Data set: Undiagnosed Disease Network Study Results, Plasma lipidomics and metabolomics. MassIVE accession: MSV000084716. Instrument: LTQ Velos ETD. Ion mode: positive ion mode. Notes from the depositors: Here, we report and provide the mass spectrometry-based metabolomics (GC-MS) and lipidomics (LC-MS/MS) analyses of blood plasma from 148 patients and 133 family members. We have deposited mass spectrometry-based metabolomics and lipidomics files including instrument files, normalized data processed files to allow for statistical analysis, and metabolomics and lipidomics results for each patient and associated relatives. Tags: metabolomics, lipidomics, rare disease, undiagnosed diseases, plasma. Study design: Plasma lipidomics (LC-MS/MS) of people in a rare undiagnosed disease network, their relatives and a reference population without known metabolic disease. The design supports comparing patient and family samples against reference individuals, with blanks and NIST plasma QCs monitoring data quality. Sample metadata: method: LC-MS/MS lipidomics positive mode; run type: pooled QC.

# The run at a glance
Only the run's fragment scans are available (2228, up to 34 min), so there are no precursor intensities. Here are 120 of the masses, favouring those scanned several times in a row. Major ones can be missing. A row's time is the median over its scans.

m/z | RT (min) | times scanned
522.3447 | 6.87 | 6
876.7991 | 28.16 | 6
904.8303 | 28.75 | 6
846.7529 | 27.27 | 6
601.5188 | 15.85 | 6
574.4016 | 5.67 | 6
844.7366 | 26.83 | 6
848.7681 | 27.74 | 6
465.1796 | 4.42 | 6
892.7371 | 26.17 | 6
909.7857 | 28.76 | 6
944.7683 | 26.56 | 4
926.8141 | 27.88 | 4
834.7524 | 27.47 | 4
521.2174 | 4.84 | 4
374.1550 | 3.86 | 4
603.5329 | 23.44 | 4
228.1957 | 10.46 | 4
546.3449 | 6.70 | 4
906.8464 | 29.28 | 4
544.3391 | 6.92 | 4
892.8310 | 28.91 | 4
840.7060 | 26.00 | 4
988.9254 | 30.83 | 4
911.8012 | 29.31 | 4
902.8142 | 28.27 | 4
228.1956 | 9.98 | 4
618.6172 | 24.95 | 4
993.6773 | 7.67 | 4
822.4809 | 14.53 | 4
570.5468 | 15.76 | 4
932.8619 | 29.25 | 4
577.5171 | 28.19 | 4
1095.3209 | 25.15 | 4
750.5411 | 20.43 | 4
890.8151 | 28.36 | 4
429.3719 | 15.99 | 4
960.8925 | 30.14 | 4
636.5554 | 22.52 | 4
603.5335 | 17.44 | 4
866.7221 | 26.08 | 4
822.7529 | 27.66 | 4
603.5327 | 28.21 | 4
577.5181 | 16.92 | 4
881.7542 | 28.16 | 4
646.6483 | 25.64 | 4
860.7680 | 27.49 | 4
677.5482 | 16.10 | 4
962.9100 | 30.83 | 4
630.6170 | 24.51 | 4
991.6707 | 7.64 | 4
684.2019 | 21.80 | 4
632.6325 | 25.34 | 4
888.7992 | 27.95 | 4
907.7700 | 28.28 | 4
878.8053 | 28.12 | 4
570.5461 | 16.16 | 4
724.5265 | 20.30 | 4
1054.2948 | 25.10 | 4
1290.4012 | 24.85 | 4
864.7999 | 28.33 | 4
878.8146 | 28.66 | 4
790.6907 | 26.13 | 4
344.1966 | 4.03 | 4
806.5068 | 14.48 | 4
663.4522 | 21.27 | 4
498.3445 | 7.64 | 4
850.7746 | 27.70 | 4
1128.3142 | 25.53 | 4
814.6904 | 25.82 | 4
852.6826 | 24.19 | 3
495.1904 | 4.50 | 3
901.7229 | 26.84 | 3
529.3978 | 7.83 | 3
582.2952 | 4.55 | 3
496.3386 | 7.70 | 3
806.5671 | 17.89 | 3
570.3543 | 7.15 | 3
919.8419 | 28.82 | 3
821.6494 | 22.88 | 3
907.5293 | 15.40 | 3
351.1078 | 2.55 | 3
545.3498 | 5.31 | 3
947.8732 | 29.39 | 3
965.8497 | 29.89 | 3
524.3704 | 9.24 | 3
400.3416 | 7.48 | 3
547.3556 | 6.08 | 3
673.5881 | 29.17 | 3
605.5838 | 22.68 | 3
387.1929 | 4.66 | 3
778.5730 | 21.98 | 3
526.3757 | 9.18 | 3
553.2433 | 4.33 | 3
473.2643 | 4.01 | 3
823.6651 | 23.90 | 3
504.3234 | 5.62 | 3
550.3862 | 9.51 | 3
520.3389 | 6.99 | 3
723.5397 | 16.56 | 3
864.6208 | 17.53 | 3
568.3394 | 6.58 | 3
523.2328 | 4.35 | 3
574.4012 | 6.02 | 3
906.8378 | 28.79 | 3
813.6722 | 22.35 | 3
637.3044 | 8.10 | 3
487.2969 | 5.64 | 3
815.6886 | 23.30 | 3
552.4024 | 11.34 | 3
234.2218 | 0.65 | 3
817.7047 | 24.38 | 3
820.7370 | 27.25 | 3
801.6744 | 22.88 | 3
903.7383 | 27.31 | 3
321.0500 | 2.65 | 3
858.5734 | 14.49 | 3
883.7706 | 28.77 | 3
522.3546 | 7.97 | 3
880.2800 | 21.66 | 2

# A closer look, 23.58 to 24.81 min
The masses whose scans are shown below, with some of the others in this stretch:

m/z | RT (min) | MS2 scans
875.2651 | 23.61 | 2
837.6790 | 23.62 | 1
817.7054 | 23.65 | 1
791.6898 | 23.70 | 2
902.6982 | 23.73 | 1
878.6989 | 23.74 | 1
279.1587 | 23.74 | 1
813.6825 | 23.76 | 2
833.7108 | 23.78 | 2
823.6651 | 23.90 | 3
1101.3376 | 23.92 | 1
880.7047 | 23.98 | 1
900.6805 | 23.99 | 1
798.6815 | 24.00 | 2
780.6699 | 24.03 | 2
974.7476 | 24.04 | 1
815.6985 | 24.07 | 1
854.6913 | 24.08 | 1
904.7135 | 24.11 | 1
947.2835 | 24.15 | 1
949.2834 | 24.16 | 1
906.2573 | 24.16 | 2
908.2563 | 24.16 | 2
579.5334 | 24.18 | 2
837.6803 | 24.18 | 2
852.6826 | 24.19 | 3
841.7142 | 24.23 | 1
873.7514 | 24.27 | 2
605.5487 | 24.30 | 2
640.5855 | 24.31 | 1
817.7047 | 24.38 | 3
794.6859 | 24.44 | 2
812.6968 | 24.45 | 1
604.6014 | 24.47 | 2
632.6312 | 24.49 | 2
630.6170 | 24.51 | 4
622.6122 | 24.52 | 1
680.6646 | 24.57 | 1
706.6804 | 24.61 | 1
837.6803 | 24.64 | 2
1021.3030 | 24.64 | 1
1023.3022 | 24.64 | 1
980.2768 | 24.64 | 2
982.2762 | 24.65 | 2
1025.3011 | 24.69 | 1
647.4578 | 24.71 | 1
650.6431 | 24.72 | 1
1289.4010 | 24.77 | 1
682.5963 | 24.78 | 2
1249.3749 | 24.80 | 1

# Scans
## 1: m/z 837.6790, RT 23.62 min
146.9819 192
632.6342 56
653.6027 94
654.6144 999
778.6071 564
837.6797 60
Probably SM 42:1;O2, C47H95N2O6P, as [M+Na]+.
Peak formulas, by exact mass:
  146.9819 C2H5NaO4P+
  632.6342 C42H82NO2+
  654.6144 C42H81NNaO2+ (C5H14NO4P lost)
  778.6071 C44H86NNaO6P+ (C3H9N lost)
  837.6797 C47H95N2NaO6P+ (precursor)

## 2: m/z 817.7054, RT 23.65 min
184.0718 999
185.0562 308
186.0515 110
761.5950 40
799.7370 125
Best ion formula, uncertain: C47H96N2O6P+. The selected precursor is its M+2 isotope peak.

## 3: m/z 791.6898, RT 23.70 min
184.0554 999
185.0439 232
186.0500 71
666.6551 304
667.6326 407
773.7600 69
Best ion formula, uncertain: C45H94N2O6P+. The selected precursor is its M+2 isotope peak.

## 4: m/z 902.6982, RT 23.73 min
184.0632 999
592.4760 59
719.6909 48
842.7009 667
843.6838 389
Best ion formula, uncertain: C54H97NO7P+. This scan alone may not settle the call.

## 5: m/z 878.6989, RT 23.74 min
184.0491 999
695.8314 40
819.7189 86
Ion formula C52H97NO7P+; adduct and structure open. This scan alone may not settle the call.

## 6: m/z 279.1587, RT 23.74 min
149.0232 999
Likely formula C16H22O4 ([M+H]+, ion C16H23O4+). Class: Benzene and substituted derivatives.
Peak formulas, by exact mass:
  149.0232 C8H5O3+ (C8H18O lost)
Structure candidates for C16H22O4 [M+H]+, most likely first:
  29% Dibutyl phthalate, CCCCOC(=O)c1ccccc1C(=O)OCCCC
  8% Diisobutyl phthalate, CC(C)COC(=O)c1ccccc1C(=O)OCC(C)C
  6% Octyl hydrogen phthalate, CCCCCCCCOC(=O)c1ccccc1C(=O)O
  57% other

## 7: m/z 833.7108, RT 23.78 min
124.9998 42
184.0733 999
A weak lead: SM 42:0;O3, C47H97N2O7P, [M+H]+.
Peak formulas, by exact mass:
  124.9998 C2H6O4P+
  184.0733 C5H15NO4P+

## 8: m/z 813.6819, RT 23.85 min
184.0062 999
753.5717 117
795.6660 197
Lipid SM 42:2;O2 (C47H93N2O6P, [M+H]+); chains and positions are not fixed. This scan alone may not settle the call.

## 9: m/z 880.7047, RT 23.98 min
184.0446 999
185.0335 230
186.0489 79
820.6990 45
Best ion formula, uncertain: C52H97NO7P+. The selected precursor is its M+2 isotope peak.

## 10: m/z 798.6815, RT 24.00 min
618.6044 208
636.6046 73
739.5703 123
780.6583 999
Ion formula C47H92NO8+; adduct and structure open. This scan alone may not settle the call. Much of the strong signal is not assigned to this ion.

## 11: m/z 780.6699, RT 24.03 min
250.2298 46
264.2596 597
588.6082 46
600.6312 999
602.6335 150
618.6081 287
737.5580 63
Best ion formula, uncertain: C47H90NO7+.

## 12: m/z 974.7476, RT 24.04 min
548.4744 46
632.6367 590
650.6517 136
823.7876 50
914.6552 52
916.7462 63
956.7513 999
Best ion formula, uncertain: C54H104NO13+. This scan alone may not settle the call.

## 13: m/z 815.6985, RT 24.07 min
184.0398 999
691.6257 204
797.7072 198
Ion formula C47H96N2O6P+; adduct and structure open.

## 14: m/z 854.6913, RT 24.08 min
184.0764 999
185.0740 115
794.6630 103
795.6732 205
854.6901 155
A weak lead: PC O-42:4, C50H94NO7P, [M+H]+. The selected precursor is its M+2 isotope peak.

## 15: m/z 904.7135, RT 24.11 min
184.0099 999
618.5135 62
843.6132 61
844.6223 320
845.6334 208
Best ion formula, uncertain: C54H99NO7P+. This scan alone may not settle the call. Much of the strong signal is not assigned to this ion.

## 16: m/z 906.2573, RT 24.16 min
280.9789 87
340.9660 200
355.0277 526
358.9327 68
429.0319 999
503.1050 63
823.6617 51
Likely siloxane background ion. This scan alone may not settle the call.

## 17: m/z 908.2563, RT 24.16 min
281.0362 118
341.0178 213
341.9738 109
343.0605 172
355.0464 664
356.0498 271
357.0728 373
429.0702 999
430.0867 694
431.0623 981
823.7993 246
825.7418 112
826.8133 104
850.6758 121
Likely siloxane background ion. This scan alone may not settle the call.

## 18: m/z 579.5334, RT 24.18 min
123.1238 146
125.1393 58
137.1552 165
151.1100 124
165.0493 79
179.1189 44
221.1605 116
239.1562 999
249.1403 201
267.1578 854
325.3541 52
Ion formula C37H71O4+; adduct and structure open. This scan alone may not settle the call.

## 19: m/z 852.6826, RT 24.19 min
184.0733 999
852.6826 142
Likely formula C50H94NO7P ([M+H]+, ion C50H95NO7P+). Class: Glycerophospholipids.
Peak formulas, by exact mass:
  184.0733 C5H15NO4P+
  852.6826 C50H95NO7P+ (precursor)

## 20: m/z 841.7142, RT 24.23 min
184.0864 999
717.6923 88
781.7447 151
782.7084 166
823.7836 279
Likely formula C49H97N2O6P ([M+H]+, ion C49H98N2O6P+). This scan alone may not settle the call.

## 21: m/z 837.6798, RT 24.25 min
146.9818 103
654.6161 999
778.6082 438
Probably SM 42:1;O2, C47H95N2O6P, as [M+Na]+.
Peak formulas, by exact mass:
  146.9818 C2H5NaO4P+
  778.6082 C44H86NNaO6P+ (C3H9N lost)

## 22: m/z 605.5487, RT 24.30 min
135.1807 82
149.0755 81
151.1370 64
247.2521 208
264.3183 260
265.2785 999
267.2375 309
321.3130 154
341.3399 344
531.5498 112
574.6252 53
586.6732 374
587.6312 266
Ion formula C39H73O4+; adduct and structure open. This scan alone may not settle the call.

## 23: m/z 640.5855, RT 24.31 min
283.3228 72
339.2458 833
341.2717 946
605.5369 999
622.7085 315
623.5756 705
Best ion formula, uncertain: C39H78NO5+.

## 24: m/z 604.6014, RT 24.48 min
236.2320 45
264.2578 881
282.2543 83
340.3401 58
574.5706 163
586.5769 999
Ion formula C40H78NO2+; adduct and structure open. This scan alone may not settle the call. Much of the strong signal is not assigned to this ion.

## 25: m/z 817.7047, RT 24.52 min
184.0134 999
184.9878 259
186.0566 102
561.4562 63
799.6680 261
Best ion formula, uncertain: C47H96N2O6P+. The selected precursor is its M+2 isotope peak.

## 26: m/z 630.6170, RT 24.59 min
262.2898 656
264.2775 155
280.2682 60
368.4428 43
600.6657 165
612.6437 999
Best ion formula, uncertain: C42H80NO2+. This scan alone may not settle the call. Much of the strong signal is not assigned to this ion.

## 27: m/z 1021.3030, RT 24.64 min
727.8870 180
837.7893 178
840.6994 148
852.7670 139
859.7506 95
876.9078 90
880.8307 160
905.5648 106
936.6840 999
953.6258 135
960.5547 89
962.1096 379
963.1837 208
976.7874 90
Best ion formula, uncertain: C47H54N2NaO22+. Another ion of the same compound would help confirm this. Much of the strong signal is not assigned to this ion.

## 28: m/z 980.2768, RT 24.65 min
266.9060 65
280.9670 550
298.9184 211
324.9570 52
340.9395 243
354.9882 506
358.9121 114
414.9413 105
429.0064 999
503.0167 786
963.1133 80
Likely formula C45H51NO22 ([M+Na]+, ion C45H51NNaO22+). This scan alone may not settle the call.
Peak formulas, by exact mass:
  429.0064 C17H10NaO12+

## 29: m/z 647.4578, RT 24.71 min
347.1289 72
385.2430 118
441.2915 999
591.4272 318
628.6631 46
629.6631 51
Likely formula C42H63O3P ([M+H]+, ion C42H64O3P+). Class: Benzene and substituted derivatives. This scan alone may not settle the call.
Structure candidates for C42H63O3P [M+H]+, most likely first:
  39% Irgafos 168, CC(C)(C)c1ccc(OP(Oc2ccc(C(C)(C)C)cc2C(C)(C)C)Oc2ccc(C(C)(C)C)cc2C(C)(C)C)c(C(C)(C)C)c1
  3% tris(3,5-ditert-butylphenyl) phosphite, CC(C)(C)c1cc(OP(Oc2cc(C(C)(C)C)cc(C(C)(C)C)c2)Oc2cc(C(C)(C)C)cc(C(C)(C)C)c2)cc(C(C)(C)C)c1
  58% other

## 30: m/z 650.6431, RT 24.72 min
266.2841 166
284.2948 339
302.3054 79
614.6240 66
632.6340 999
A weak lead: Cer 42:1;O2, C42H83NO3, [M+H]+.
Peak formulas, by exact mass:
  266.2841 C18H36N+
  284.2948 C18H38NO+
  302.3054 C18H40NO2+
  614.6240 C42H80NO+ (2 H2O lost)
  632.6340 C42H82NO2+ (H2O lost)

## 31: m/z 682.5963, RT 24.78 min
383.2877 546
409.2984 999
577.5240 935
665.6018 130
Ion formula C41H80NO6+; adduct and structure open. This scan alone may not settle the call. Much of the strong signal is not assigned to this ion.

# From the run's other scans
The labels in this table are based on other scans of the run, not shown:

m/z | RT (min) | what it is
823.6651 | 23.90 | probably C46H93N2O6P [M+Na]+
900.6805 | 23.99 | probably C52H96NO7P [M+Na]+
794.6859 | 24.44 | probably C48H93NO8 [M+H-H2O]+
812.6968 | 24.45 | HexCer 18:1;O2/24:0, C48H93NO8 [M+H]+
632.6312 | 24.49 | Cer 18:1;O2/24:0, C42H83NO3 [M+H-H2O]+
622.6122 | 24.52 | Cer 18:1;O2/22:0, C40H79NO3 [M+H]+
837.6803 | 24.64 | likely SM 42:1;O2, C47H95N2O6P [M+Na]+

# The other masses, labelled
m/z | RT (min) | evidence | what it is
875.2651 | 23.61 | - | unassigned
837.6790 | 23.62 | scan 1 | likely SM 42:1;O2, C47H95N2O6P [M+Na]+
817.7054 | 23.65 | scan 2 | perhaps an isotope peak of C47H96N2O6P+
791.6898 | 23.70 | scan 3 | perhaps an isotope peak of C45H94N2O6P+
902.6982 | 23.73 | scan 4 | tentatively C54H97NO7P+
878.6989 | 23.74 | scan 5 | probably C52H97NO7P+
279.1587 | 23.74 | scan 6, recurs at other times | probably C16H22O4 [M+H]+ (perhaps background, or a peak's tail)
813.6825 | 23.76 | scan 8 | likely SM 42:2;O2, C47H93N2O6P [M+H]+
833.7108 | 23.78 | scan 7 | tentatively SM 42:0;O3, C47H97N2O7P [M+H]+
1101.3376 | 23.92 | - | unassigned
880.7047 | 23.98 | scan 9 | perhaps an isotope peak of C52H97NO7P+
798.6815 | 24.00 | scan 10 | probably C47H92NO8+ (the spectrum may be mixed)
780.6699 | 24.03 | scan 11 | tentatively C47H90NO7+
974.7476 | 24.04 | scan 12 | tentatively C54H104NO13+
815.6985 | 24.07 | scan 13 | probably C47H96N2O6P+
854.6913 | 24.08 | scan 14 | perhaps an isotope peak of C50H95NO7P+
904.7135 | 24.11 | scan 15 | tentatively C54H99NO7P+ (the spectrum may be mixed)
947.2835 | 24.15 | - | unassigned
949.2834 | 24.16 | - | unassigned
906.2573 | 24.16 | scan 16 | probably a siloxane background ion
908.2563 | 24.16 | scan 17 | probably a siloxane background ion
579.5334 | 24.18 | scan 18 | probably C37H71O4+
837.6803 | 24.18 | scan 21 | likely SM 42:1;O2, C47H95N2O6P [M+Na]+
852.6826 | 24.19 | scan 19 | probably C50H94NO7P [M+H]+
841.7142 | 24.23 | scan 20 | probably C49H97N2O6P [M+H]+
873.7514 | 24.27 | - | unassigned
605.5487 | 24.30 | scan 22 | probably C39H73O4+
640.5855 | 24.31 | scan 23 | tentatively C39H78NO5+
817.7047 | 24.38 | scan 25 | perhaps an isotope peak of C47H96N2O6P+
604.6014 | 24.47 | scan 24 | probably C40H78NO2+ (the spectrum may be mixed)
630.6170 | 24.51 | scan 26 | tentatively C42H80NO2+ (the spectrum may be mixed)
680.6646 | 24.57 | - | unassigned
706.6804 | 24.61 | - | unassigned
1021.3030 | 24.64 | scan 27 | tentatively C47H54N2NaO22+ (the spectrum may be mixed)
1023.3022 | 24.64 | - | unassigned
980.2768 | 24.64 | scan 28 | probably C45H51NO22 [M+Na]+
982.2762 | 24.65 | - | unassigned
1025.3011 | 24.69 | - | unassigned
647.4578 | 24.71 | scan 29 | probably C42H63O3P [M+H]+
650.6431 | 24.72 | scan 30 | tentatively Cer 42:1;O2, C42H83NO3 [M+H]+
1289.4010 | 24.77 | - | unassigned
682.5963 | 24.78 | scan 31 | probably C41H80NO6+ (the spectrum may be mixed)
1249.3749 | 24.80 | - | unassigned